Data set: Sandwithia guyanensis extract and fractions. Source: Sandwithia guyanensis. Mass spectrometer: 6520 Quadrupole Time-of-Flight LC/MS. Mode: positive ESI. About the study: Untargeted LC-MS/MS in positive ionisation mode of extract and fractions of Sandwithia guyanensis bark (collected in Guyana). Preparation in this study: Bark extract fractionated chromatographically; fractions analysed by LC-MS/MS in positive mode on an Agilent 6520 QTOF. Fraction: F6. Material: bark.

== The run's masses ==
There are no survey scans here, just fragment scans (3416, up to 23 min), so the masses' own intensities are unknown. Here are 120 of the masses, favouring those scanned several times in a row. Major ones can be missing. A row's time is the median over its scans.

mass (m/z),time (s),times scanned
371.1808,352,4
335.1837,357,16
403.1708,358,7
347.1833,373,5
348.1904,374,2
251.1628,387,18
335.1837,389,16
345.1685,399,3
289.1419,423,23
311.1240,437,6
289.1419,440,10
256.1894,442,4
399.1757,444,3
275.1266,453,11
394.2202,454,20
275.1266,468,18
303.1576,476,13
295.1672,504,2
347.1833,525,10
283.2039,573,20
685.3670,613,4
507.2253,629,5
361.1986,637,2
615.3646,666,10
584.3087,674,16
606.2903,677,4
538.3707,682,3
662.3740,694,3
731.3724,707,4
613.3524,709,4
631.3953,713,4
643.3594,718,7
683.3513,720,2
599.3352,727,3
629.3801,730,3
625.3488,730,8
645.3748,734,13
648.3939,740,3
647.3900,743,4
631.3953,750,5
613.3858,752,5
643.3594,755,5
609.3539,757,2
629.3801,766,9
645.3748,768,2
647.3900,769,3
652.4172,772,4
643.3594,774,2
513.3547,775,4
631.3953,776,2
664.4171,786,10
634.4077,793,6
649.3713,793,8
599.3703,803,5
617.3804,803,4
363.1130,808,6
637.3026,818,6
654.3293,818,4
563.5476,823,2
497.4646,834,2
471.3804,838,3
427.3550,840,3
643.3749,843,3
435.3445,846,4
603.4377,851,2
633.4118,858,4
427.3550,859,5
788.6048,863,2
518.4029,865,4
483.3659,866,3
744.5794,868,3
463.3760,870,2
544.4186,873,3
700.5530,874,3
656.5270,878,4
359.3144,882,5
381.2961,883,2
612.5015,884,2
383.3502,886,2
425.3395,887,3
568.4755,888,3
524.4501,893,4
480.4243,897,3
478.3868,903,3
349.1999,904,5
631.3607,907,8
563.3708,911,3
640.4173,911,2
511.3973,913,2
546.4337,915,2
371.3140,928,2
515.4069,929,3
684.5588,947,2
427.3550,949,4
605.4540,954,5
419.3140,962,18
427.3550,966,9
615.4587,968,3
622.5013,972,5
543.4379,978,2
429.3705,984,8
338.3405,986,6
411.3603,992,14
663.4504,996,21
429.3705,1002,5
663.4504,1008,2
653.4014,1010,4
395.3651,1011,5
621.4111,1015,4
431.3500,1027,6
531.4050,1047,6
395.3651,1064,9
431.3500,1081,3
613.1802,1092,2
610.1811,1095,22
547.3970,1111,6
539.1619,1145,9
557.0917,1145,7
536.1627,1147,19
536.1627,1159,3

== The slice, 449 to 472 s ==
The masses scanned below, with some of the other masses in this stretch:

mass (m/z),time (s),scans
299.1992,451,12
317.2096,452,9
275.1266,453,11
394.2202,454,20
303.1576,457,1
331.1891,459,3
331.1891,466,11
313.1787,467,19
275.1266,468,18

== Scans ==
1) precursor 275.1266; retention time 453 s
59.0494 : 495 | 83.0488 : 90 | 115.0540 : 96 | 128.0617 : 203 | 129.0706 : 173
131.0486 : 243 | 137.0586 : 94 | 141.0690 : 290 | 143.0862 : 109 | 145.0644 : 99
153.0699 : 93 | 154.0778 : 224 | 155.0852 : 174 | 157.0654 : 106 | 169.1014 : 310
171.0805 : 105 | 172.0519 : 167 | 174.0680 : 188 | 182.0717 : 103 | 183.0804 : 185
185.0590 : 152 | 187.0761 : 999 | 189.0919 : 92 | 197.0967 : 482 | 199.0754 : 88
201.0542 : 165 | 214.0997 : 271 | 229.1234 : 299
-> The ion is C16H19O4+.
Peak formulas, by exact mass:
- m/z 59.0494 C3H7O+
- m/z 83.0488 C5H7O+ loss of C11H12O3
- m/z 115.0540 C9H7+ loss of C7H12O4
- m/z 128.0617 C10H8+•
- m/z 129.0706 C10H9+ loss of C6H10O4
- m/z 131.0486 C9H7O+ loss of C7H12O3
- m/z 141.0690 C11H9+ loss of C5H10O4
- m/z 143.0862 C11H11+ loss of C5H8O4
- m/z 145.0644 C10H9O+ loss of C6H10O3
- m/z 153.0699 C12H9+ loss of C4H10O4
- m/z 154.0778 C12H10+•
- m/z 155.0852 C12H11+ loss of C4H8O4
- m/z 157.0654 C11H9O+ loss of C5H10O3
- m/z 169.1014 C13H13+ loss of C3H6O4
- m/z 171.0805 C12H11O+ loss of C4H8O3
- m/z 172.0519 C11H8O2+•
- m/z 174.0680 C11H10O2+•
- m/z 182.0717 C13H10O+•
- m/z 183.0804 C13H11O+ loss of C3H8O3
- m/z 185.0590 C12H9O2+ loss of C4H10O2
- m/z 187.0761 C12H11O2+ loss of C4H8O2
- m/z 189.0919 C12H13O2+ loss of C4H6O2
- m/z 197.0967 C14H13O+ loss of C2H6O3
- m/z 199.0754 C13H11O2+ loss of C3H8O2
- m/z 201.0542 C12H9O3+ loss of C4H10O
- m/z 214.0997 C14H14O2+•
- m/z 229.1234 C15H17O2+ loss of CH2O2

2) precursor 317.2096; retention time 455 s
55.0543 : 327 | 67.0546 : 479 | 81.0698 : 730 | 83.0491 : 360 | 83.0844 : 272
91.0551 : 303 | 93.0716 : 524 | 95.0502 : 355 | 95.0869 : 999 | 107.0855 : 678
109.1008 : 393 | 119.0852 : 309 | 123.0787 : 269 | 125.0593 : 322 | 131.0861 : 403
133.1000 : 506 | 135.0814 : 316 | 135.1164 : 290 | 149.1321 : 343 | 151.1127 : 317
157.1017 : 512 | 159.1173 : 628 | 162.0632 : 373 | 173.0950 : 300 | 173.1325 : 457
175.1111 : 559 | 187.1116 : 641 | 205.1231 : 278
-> The ion is C20H29O3+.
Peak formulas, by exact mass:
- m/z 55.0543 C4H7+
- m/z 67.0546 C5H7+
- m/z 81.0698 C6H9+
- m/z 83.0491 C5H7O+
- m/z 91.0551 C7H7+
- m/z 95.0502 C6H7O+
- m/z 107.0855 C8H11+
- m/z 109.1008 C8H13+
- m/z 119.0852 C9H11+ loss of C11H18O3
- m/z 125.0593 C7H9O2+ loss of C13H20O
- m/z 131.0861 C10H11+ loss of C10H18O3
- m/z 135.0814 C9H11O+ loss of C11H18O2
- m/z 135.1164 C10H15+ loss of C10H14O3
- m/z 149.1321 C11H17+ loss of C9H12O3
- m/z 151.1127 C10H15O+ loss of C10H14O2
- m/z 157.1017 C12H13+ loss of C8H16O3
- m/z 159.1173 C12H15+ loss of C8H14O3
- m/z 173.1325 C13H17+ loss of C7H12O3
- m/z 175.1111 C12H15O+ loss of C8H14O2
- m/z 187.1116 C13H15O+ loss of C7H14O2
- m/z 205.1231 C13H17O2+ loss of C7H12O

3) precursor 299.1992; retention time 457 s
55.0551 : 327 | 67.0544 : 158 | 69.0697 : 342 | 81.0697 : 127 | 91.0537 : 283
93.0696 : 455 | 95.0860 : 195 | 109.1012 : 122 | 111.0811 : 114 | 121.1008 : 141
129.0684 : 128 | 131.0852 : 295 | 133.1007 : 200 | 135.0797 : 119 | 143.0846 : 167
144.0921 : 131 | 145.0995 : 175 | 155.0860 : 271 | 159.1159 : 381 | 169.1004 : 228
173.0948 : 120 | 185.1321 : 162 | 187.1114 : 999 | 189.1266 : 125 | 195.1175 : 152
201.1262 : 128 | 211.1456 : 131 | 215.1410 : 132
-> The ion is C20H27O2+.
Peak formulas, by exact mass:
- m/z 55.0551 C4H7+
- m/z 67.0544 C5H7+
- m/z 69.0697 C5H9+
- m/z 81.0697 C6H9+
- m/z 91.0537 C7H7+
- m/z 93.0696 C7H9+
- m/z 95.0860 C7H11+
- m/z 109.1012 C8H13+ loss of C12H14O2
- m/z 111.0811 C7H11O+ loss of C13H16O
- m/z 131.0852 C10H11+ loss of C10H16O2
- m/z 133.1007 C10H13+ loss of C10H14O2
- m/z 135.0797 C9H11O+ loss of C11H16O
- m/z 143.0846 C11H11+ loss of C9H16O2
- m/z 155.0860 C12H11+ loss of C8H16O2
- m/z 159.1159 C12H15+ loss of C8H12O2
- m/z 169.1004 C13H13+ loss of C7H14O2
- m/z 185.1321 C14H17+ loss of C6H10O2
- m/z 187.1114 C13H15O+ loss of C7H12O
- m/z 189.1266 C13H17O+ loss of C7H10O
- m/z 195.1175 C15H15+ loss of C5H12O2

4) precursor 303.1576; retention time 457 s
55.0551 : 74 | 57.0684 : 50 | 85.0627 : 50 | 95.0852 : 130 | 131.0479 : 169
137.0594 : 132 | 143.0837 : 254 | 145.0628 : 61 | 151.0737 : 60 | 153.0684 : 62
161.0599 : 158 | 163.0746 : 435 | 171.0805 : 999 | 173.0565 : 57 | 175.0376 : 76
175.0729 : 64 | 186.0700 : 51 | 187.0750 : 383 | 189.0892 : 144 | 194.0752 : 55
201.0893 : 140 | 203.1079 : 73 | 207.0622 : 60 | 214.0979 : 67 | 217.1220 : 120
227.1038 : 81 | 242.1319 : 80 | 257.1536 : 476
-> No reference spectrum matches. Formula: undetermined. Losses from the precursor: CH2O2 to 257.1536. Fragments with one fitting formula: 95.0852 C7H11+.

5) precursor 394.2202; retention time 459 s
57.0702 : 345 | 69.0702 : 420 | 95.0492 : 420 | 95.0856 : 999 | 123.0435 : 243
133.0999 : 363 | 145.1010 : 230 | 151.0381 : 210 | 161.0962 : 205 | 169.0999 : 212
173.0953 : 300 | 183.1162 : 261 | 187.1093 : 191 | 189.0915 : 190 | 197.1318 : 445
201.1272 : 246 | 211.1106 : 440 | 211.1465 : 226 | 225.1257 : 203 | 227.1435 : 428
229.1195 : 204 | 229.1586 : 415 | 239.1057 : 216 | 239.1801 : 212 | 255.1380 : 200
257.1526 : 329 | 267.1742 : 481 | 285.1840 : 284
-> C21H32NO6+; most likely C21H28O6 as [M+NH4]+. No structure assigned.
Peak formulas, by exact mass:
- m/z 57.0702 C4H9+
- m/z 69.0702 C5H9+
- m/z 95.0492 C6H7O+
- m/z 95.0856 C7H11+
- m/z 123.0435 C7H7O2+
- m/z 145.1010 C11H13+
- m/z 151.0381 C8H7O3+
- m/z 161.0962 C11H13O+
- m/z 173.0953 C12H13O+
- m/z 183.1162 C14H15+
- m/z 189.0915 C12H13O2+
- m/z 197.1318 C15H17+ loss of C6H15NO6
- m/z 201.1272 C14H17O+ loss of C7H15NO5
- m/z 227.1435 C16H19O+ loss of C5H13NO5
- m/z 229.1586 C16H21O+ loss of C5H11NO5
- m/z 239.1801 C18H23+ loss of C3H9NO6
- m/z 257.1526 C17H21O2+ loss of C4H11NO4
- m/z 267.1742 C19H23O+
- m/z 285.1840 C19H25O2+ loss of C2H7NO4
Candidates for C21H28O6 [M+NH4]+, with the chance of each:
- CC(C)C1=C(O)C2=C(C(=O)C1=O)C1(C)CCCC(C)(C)C1C(O)C2OC=O, p=0.10
- not listed, p=0.90

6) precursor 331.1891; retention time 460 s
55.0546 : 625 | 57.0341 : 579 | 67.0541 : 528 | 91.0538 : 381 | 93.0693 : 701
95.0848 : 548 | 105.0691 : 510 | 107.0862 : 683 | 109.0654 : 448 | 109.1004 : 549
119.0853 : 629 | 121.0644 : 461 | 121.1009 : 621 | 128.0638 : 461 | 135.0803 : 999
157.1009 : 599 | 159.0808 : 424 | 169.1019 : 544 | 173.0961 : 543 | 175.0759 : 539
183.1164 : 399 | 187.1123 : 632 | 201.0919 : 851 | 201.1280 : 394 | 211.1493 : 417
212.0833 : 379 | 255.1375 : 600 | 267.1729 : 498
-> The ion is C20H27O4+.
Peak formulas, by exact mass:
- m/z 55.0546 C4H7+
- m/z 57.0341 C3H5O+
- m/z 67.0541 C5H7+
- m/z 91.0538 C7H7+
- m/z 93.0693 C7H9+
- m/z 95.0848 C7H11+
- m/z 105.0691 C8H9+
- m/z 107.0862 C8H11+
- m/z 109.0654 C7H9O+
- m/z 109.1004 C8H13+
- m/z 119.0853 C9H11+
- m/z 121.0644 C8H9O+
- m/z 135.0803 C9H11O+ loss of C11H16O3
- m/z 157.1009 C12H13+ loss of C8H14O4
- m/z 159.0808 C11H11O+ loss of C9H16O3
- m/z 169.1019 C13H13+ loss of C7H14O4
- m/z 173.0961 C12H13O+ loss of C8H14O3
- m/z 175.0759 C11H11O2+ loss of C9H16O2
- m/z 183.1164 C14H15+ loss of C6H12O4
- m/z 187.1123 C13H15O+ loss of C7H12O3
- m/z 201.0919 C13H13O2+ loss of C7H14O2
- m/z 201.1280 C14H17O+ loss of C6H10O3
- m/z 212.0833 C14H12O2+•
- m/z 255.1375 C17H19O2+ loss of C3H8O2

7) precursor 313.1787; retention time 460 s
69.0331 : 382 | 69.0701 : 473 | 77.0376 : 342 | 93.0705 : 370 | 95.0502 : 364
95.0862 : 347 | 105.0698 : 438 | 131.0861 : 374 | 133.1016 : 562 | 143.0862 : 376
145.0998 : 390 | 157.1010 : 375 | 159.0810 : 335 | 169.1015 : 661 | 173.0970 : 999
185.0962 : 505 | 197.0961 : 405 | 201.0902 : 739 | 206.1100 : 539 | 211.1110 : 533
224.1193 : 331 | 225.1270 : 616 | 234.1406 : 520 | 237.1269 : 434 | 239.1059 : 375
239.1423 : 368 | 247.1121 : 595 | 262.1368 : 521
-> Tentative composition C20H25O3+.
Peak formulas, by exact mass:
- m/z 69.0331 C4H5O+
- m/z 69.0701 C5H9+
- m/z 77.0376 C6H5+
- m/z 93.0705 C7H9+
- m/z 95.0862 C7H11+
- m/z 105.0698 C8H9+
- m/z 131.0861 C10H11+ loss of C10H14O3
- m/z 133.1016 C10H13+ loss of C10H12O3
- m/z 143.0862 C11H11+ loss of C9H14O3
- m/z 157.1010 C12H13+ loss of C8H12O3
- m/z 159.0810 C11H11O+ loss of C9H14O2
- m/z 169.1015 C13H13+ loss of C7H12O3
- m/z 173.0970 C12H13O+ loss of C8H12O2
- m/z 185.0962 C13H13O+ loss of C7H12O2
- m/z 197.0961 C14H13O+ loss of C6H12O2
- m/z 201.0902 C13H13O2+ loss of C7H12O
- m/z 206.1100 C16H14+•
- m/z 211.1110 C15H15O+ loss of C5H10O2
- m/z 224.1193 C16H16O+•
- m/z 225.1270 C16H17O+ loss of C4H8O2
- m/z 234.1406 C18H18+•
- m/z 237.1269 C17H17O+ loss of C3H8O2
- m/z 239.1059 C16H15O2+ loss of C4H10O
- m/z 239.1423 C17H19O+ loss of C3H6O2
- m/z 247.1121 C18H15O+

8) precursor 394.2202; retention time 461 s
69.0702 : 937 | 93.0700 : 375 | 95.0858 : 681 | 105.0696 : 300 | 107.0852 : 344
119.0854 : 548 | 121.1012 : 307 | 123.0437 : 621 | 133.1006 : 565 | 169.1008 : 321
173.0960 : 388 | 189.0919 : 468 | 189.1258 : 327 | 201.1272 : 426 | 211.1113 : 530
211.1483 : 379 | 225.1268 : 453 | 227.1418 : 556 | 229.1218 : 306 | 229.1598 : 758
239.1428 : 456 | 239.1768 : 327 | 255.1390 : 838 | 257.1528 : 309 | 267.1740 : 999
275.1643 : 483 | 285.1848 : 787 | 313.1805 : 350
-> C21H32NO6+; most likely C21H28O6 as [M+NH4]+. No structure assigned.
Peak formulas, by exact mass:
- m/z 69.0702 C5H9+
- m/z 93.0700 C7H9+
- m/z 95.0858 C7H11+
- m/z 105.0696 C8H9+
- m/z 107.0852 C8H11+
- m/z 119.0854 C9H11+
- m/z 123.0437 C7H7O2+
- m/z 133.1006 C10H13+
- m/z 169.1008 C13H13+
- m/z 173.0960 C12H13O+
- m/z 189.0919 C12H13O2+
- m/z 201.1272 C14H17O+ loss of C7H15NO5
- m/z 211.1113 C15H15O+
- m/z 211.1483 C16H19+ loss of C5H13NO6
- m/z 229.1218 C15H17O2+ loss of C6H15NO4
- m/z 229.1598 C16H21O+ loss of C5H11NO5
- m/z 257.1528 C17H21O2+ loss of C4H11NO4
- m/z 267.1740 C19H23O+
- m/z 275.1643 C17H23O3+ loss of C4H9NO3
- m/z 285.1848 C19H25O2+ loss of C2H7NO4
- m/z 313.1805 C20H25O3+
Candidates for C21H28O6 [M+NH4]+, with the chance of each:
- CC(C)C1=C(O)C2=C(C(=O)C1=O)C1(C)CCCC(C)(C)C1C(O)C2OC=O, p=0.10
- not listed, p=0.90

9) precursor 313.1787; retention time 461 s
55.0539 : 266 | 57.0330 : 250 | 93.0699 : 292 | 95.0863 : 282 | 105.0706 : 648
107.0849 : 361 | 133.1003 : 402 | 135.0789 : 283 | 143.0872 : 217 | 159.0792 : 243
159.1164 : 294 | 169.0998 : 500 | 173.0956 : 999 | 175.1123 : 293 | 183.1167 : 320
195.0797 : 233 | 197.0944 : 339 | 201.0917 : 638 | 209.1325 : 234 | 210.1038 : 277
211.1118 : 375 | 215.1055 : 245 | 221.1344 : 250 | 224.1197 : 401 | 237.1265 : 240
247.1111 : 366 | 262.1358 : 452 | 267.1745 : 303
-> The ion is C20H25O3+.
Peak formulas, by exact mass:
- m/z 55.0539 C4H7+
- m/z 57.0330 C3H5O+
- m/z 93.0699 C7H9+
- m/z 95.0863 C7H11+
- m/z 105.0706 C8H9+
- m/z 107.0849 C8H11+
- m/z 133.1003 C10H13+ loss of C10H12O3
- m/z 159.1164 C12H15+ loss of C8H10O3
- m/z 173.0956 C12H13O+ loss of C8H12O2
- m/z 175.1123 C12H15O+ loss of C8H10O2
- m/z 183.1167 C14H15+ loss of C6H10O3
- m/z 195.0797 C14H11O+ loss of C6H14O2
- m/z 201.0917 C13H13O2+ loss of C7H12O
- m/z 209.1325 C16H17+ loss of C4H8O3
- m/z 210.1038 C15H14O+•
- m/z 211.1118 C15H15O+ loss of C5H10O2
- m/z 224.1197 C16H16O+•
- m/z 237.1265 C17H17O+ loss of C3H8O2
- m/z 247.1111 C18H15O+
- m/z 262.1358 C19H18O+•
- m/z 267.1745 C19H23O+ loss of CH2O2

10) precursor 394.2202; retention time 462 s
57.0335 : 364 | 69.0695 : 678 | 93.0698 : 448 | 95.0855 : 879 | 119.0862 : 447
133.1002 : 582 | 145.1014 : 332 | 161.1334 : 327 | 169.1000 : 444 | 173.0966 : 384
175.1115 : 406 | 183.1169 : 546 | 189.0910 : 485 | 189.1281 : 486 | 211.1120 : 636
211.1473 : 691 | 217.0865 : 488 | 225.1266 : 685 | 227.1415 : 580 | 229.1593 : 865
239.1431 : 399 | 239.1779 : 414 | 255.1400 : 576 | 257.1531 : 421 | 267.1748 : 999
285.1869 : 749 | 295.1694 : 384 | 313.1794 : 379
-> C21H32NO6+; most likely C21H28O6 as [M+NH4]+. No structure assigned.
Peak formulas, by exact mass:
- m/z 57.0335 C3H5O+
- m/z 69.0695 C5H9+
- m/z 93.0698 C7H9+
- m/z 95.0855 C7H11+
- m/z 119.0862 C9H11+
- m/z 145.1014 C11H13+
- m/z 161.1334 C12H17+
- m/z 173.0966 C12H13O+
- m/z 175.1115 C12H15O+
- m/z 183.1169 C14H15+
- m/z 189.0910 C12H13O2+
- m/z 189.1281 C13H17O+
- m/z 211.1120 C15H15O+
- m/z 211.1473 C16H19+ loss of C5H13NO6
- m/z 217.0865 C13H13O3+ loss of C8H19NO3
- m/z 229.1593 C16H21O+ loss of C5H11NO5
- m/z 257.1531 C17H21O2+ loss of C4H11NO4
- m/z 267.1748 C19H23O+
- m/z 295.1694 C20H23O2+
- m/z 313.1794 C20H25O3+
Candidates for C21H28O6 [M+NH4]+, with the chance of each:
- CC(C)C1=C(O)C2=C(C(=O)C1=O)C1(C)CCCC(C)(C)C1C(O)C2OC=O, p=0.10
- not listed, p=0.90

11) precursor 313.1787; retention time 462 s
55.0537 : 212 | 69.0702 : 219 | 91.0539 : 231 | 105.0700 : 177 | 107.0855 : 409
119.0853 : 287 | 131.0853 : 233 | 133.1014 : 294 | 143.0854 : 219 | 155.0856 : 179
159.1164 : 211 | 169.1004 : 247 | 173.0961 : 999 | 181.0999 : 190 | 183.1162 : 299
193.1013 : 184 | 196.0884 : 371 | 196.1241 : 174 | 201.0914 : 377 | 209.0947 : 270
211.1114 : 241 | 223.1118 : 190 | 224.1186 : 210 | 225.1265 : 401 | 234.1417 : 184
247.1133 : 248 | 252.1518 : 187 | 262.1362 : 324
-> The ion is C20H25O3+.
Peak formulas, by exact mass:
- m/z 55.0537 C4H7+
- m/z 69.0702 C5H9+
- m/z 91.0539 C7H7+
- m/z 105.0700 C8H9+
- m/z 107.0855 C8H11+
- m/z 119.0853 C9H11+ loss of C11H14O3
- m/z 131.0853 C10H11+ loss of C10H14O3
- m/z 133.1014 C10H13+ loss of C10H12O3
- m/z 143.0854 C11H11+ loss of C9H14O3
- m/z 155.0856 C12H11+ loss of C8H14O3
- m/z 159.1164 C12H15+ loss of C8H10O3
- m/z 169.1004 C13H13+ loss of C7H12O3
- m/z 173.0961 C12H13O+ loss of C8H12O2
- m/z 183.1162 C14H15+ loss of C6H10O3
- m/z 193.1013 C15H13+ loss of C5H12O3
- m/z 196.0884 C14H12O+•
- m/z 196.1241 C15H16+•
- m/z 201.0914 C13H13O2+ loss of C7H12O
- m/z 211.1114 C15H15O+ loss of C5H10O2
- m/z 223.1118 C16H15O+ loss of C4H10O2
- m/z 224.1186 C16H16O+•
- m/z 225.1265 C16H17O+ loss of C4H8O2
- m/z 252.1518 C18H20O+•
- m/z 262.1362 C19H18O+•

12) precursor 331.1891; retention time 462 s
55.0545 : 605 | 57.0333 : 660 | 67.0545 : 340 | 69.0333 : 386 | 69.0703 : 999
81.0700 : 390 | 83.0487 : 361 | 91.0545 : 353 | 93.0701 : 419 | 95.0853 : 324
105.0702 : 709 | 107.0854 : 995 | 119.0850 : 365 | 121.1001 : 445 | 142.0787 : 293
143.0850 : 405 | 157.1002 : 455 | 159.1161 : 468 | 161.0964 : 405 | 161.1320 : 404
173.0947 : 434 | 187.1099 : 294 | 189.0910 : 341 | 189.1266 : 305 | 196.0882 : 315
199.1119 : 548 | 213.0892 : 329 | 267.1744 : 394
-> The ion is C20H27O4+.
Peak formulas, by exact mass:
- m/z 55.0545 C4H7+
- m/z 57.0333 C3H5O+
- m/z 67.0545 C5H7+
- m/z 69.0333 C4H5O+
- m/z 69.0703 C5H9+
- m/z 81.0700 C6H9+
- m/z 83.0487 C5H7O+
- m/z 91.0545 C7H7+
- m/z 93.0701 C7H9+
- m/z 95.0853 C7H11+
- m/z 105.0702 C8H9+
- m/z 107.0854 C8H11+
- m/z 119.0850 C9H11+
- m/z 142.0787 C11H10+•
- m/z 143.0850 C11H11+ loss of C9H16O4
- m/z 159.1161 C12H15+ loss of C8H12O4
- m/z 161.0964 C11H13O+ loss of C9H14O3
- m/z 161.1320 C12H17+ loss of C8H10O4
- m/z 189.0910 C12H13O2+ loss of C8H14O2
- m/z 189.1266 C13H17O+ loss of C7H10O3
- m/z 196.0882 C14H12O+•
- m/z 199.1119 C14H15O+ loss of C6H12O3
- m/z 267.1744 C19H23O+ loss of CH2O2 + H2O

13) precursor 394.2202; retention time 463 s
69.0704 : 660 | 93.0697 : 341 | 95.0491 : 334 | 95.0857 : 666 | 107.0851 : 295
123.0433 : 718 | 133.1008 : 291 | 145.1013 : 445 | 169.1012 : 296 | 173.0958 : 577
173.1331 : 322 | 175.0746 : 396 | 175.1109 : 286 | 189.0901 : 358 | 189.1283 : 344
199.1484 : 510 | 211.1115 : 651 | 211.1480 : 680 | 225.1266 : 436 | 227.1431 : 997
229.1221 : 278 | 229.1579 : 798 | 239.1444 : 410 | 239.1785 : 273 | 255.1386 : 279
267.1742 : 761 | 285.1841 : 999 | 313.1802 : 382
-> C21H32NO6+; most likely C21H28O6 as [M+NH4]+. No structure assigned.
Peak formulas, by exact mass:
- m/z 69.0704 C5H9+
- m/z 93.0697 C7H9+
- m/z 95.0491 C6H7O+
- m/z 95.0857 C7H11+
- m/z 107.0851 C8H11+
- m/z 123.0433 C7H7O2+
- m/z 133.1008 C10H13+
- m/z 145.1013 C11H13+
- m/z 169.1012 C13H13+
- m/z 173.0958 C12H13O+
- m/z 173.1331 C13H17+
- m/z 175.0746 C11H11O2+
- m/z 175.1109 C12H15O+
- m/z 189.0901 C12H13O2+
- m/z 189.1283 C13H17O+
- m/z 199.1484 C15H19+ loss of C6H13NO6
- m/z 211.1115 C15H15O+
- m/z 211.1480 C16H19+ loss of C5H13NO6
- m/z 227.1431 C16H19O+ loss of C5H13NO5
- m/z 229.1221 C15H17O2+ loss of C6H15NO4
- m/z 229.1579 C16H21O+ loss of C5H11NO5
- m/z 239.1785 C18H23+ loss of C3H9NO6
- m/z 267.1742 C19H23O+
- m/z 285.1841 C19H25O2+ loss of C2H7NO4
- m/z 313.1802 C20H25O3+
Candidates for C21H28O6 [M+NH4]+, with the chance of each:
- CC(C)C1=C(O)C2=C(C(=O)C1=O)C1(C)CCCC(C)(C)C1C(O)C2OC=O, p=0.10
- not listed, p=0.90

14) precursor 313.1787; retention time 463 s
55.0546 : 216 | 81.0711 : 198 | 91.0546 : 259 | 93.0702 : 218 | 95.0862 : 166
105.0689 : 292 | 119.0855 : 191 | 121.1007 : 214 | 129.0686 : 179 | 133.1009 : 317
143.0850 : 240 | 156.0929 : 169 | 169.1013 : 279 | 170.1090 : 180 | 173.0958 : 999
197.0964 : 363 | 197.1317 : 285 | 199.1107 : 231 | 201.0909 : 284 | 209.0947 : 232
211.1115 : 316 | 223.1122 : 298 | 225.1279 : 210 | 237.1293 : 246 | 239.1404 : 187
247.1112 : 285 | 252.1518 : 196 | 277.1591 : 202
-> The ion is C20H25O3+.
Peak formulas, by exact mass:
- m/z 55.0546 C4H7+
- m/z 91.0546 C7H7+
- m/z 93.0702 C7H9+
- m/z 95.0862 C7H11+
- m/z 119.0855 C9H11+ loss of C11H14O3
- m/z 133.1009 C10H13+ loss of C10H12O3
- m/z 143.0850 C11H11+ loss of C9H14O3
- m/z 156.0929 C12H12+•
- m/z 169.1013 C13H13+ loss of C7H12O3
- m/z 170.1090 C13H14+•
- m/z 173.0958 C12H13O+ loss of C8H12O2
- m/z 197.0964 C14H13O+ loss of C6H12O2
- m/z 197.1317 C15H17+ loss of C5H8O3
- m/z 201.0909 C13H13O2+ loss of C7H12O
- m/z 211.1115 C15H15O+ loss of C5H10O2
- m/z 223.1122 C16H15O+ loss of C4H10O2
- m/z 225.1279 C16H17O+ loss of C4H8O2
- m/z 247.1112 C18H15O+
- m/z 252.1518 C18H20O+•
- m/z 277.1591 C20H21O+ loss of 2 H2O

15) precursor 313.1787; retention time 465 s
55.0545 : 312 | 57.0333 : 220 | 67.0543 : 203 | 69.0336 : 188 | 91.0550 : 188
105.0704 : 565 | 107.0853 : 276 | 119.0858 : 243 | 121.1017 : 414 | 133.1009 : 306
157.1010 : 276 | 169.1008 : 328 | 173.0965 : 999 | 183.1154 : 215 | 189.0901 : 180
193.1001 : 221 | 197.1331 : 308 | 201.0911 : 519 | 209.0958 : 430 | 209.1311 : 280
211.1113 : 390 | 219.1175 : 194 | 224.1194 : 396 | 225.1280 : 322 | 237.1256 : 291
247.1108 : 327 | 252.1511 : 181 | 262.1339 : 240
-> The ion is C20H25O3+.
Peak formulas, by exact mass:
- m/z 55.0545 C4H7+
- m/z 57.0333 C3H5O+
- m/z 67.0543 C5H7+
- m/z 69.0336 C4H5O+
- m/z 91.0550 C7H7+
- m/z 105.0704 C8H9+
- m/z 107.0853 C8H11+
- m/z 119.0858 C9H11+ loss of C11H14O3
- m/z 133.1009 C10H13+ loss of C10H12O3
- m/z 157.1010 C12H13+ loss of C8H12O3
- m/z 169.1008 C13H13+ loss of C7H12O3
- m/z 173.0965 C12H13O+ loss of C8H12O2
- m/z 197.1331 C15H17+ loss of C5H8O3
- m/z 201.0911 C13H13O2+ loss of C7H12O
- m/z 209.0958 C15H13O+ loss of C5H12O2
- m/z 211.1113 C15H15O+ loss of C5H10O2
- m/z 219.1175 C17H15+
- m/z 224.1194 C16H16O+•
- m/z 225.1280 C16H17O+ loss of C4H8O2
- m/z 247.1108 C18H15O+
- m/z 252.1511 C18H20O+•

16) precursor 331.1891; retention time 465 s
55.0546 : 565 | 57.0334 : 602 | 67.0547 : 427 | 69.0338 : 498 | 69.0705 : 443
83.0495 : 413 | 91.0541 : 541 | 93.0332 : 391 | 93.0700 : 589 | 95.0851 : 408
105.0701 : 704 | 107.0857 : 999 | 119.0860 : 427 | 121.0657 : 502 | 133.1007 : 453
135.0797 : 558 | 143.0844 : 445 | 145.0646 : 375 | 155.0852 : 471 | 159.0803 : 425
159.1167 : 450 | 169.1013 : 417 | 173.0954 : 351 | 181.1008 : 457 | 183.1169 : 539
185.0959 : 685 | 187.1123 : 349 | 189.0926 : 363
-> C20H27O4+; most likely C20H26O4 as [M+H]+. No structure assigned.
Peak formulas, by exact mass:
- m/z 55.0546 C4H7+
- m/z 57.0334 C3H5O+
- m/z 67.0547 C5H7+
- m/z 69.0338 C4H5O+
- m/z 69.0705 C5H9+
- m/z 83.0495 C5H7O+
- m/z 91.0541 C7H7+
- m/z 93.0332 C6H5O+
- m/z 93.0700 C7H9+
- m/z 95.0851 C7H11+
- m/z 105.0701 C8H9+
- m/z 107.0857 C8H11+
- m/z 119.0860 C9H11+
- m/z 121.0657 C8H9O+
- m/z 133.1007 C10H13+ loss of C10H14O4
- m/z 135.0797 C9H11O+ loss of C11H16O3
- m/z 145.0646 C10H9O+ loss of C10H18O3
- m/z 155.0852 C12H11+ loss of C8H16O4
- m/z 159.0803 C11H11O+ loss of C9H16O3
- m/z 159.1167 C12H15+ loss of C8H12O4
- m/z 169.1013 C13H13+ loss of C7H14O4
- m/z 173.0954 C12H13O+ loss of C8H14O3
- m/z 181.1008 C14H13+ loss of C6H14O4
- m/z 183.1169 C14H15+ loss of C6H12O4
- m/z 185.0959 C13H13O+ loss of C7H14O3
- m/z 187.1123 C13H15O+ loss of C7H12O3

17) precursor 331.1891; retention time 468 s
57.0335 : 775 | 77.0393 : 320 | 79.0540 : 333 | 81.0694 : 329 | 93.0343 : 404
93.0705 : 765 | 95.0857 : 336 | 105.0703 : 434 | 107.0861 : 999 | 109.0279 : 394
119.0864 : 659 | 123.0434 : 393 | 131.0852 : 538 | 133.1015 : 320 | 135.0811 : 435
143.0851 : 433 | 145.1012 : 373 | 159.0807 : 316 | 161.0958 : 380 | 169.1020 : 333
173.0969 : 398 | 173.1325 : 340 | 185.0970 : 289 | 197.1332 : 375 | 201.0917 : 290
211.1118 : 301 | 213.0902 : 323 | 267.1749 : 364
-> C20H27O4+; most likely C20H26O4 as [M+H]+. No structure assigned.
Peak formulas, by exact mass:
- m/z 57.0335 C3H5O+
- m/z 77.0393 C6H5+
- m/z 79.0540 C6H7+
- m/z 81.0694 C6H9+
- m/z 93.0343 C6H5O+
- m/z 93.0705 C7H9+
- m/z 95.0857 C7H11+
- m/z 105.0703 C8H9+
- m/z 107.0861 C8H11+
- m/z 109.0279 C6H5O2+
- m/z 119.0864 C9H11+
- m/z 123.0434 C7H7O2+
- m/z 131.0852 C10H11+
- m/z 133.1015 C10H13+ loss of C10H14O4
- m/z 135.0811 C9H11O+ loss of C11H16O3
- m/z 143.0851 C11H11+ loss of C9H16O4
- m/z 145.1012 C11H13+ loss of C9H14O4
- m/z 159.0807 C11H11O+ loss of C9H16O3
- m/z 161.0958 C11H13O+ loss of C9H14O3
- m/z 169.1020 C13H13+ loss of C7H14O4
- m/z 173.0969 C12H13O+ loss of C8H14O3
- m/z 173.1325 C13H17+ loss of C7H10O4
- m/z 185.0970 C13H13O+ loss of C7H14O3
- m/z 197.1332 C15H17+ loss of C5H10O4
- m/z 201.0917 C13H13O2+ loss of C7H14O2
- m/z 211.1118 C15H15O+ loss of C5H12O3
- m/z 213.0902 C14H13O2+ loss of C6H14O2
- m/z 267.1749 C19H23O+ loss of CH2O2 + H2O

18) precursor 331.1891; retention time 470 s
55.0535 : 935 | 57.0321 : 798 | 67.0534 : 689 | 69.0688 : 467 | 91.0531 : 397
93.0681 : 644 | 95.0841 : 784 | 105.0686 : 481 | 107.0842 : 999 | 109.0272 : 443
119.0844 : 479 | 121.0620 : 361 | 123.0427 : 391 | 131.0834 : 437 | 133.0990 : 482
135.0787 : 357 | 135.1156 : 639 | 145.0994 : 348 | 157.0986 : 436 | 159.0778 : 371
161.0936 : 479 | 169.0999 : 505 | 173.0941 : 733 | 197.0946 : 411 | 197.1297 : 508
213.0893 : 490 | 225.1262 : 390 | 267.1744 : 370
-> The ion is C20H27O4+. This scan alone may not settle the call.

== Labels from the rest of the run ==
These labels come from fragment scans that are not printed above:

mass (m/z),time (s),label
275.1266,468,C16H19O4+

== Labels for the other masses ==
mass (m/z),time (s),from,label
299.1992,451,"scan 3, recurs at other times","C20H27O2+ (perhaps background, or a peak's tail)"
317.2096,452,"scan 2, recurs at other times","C20H29O3+ (perhaps background, or a peak's tail)"
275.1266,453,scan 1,C16H19O4+
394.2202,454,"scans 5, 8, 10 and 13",probably C21H28O6 [M+NH4]+
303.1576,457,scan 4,not assigned
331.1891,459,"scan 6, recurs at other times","C20H27O4+ (perhaps background, or a peak's tail)"
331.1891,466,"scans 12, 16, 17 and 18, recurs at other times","probably C20H26O4 [M+H]+ (perhaps background, or a peak's tail)"
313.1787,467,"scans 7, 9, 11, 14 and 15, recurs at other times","tentatively C20H25O3+ (perhaps background, or a peak's tail)"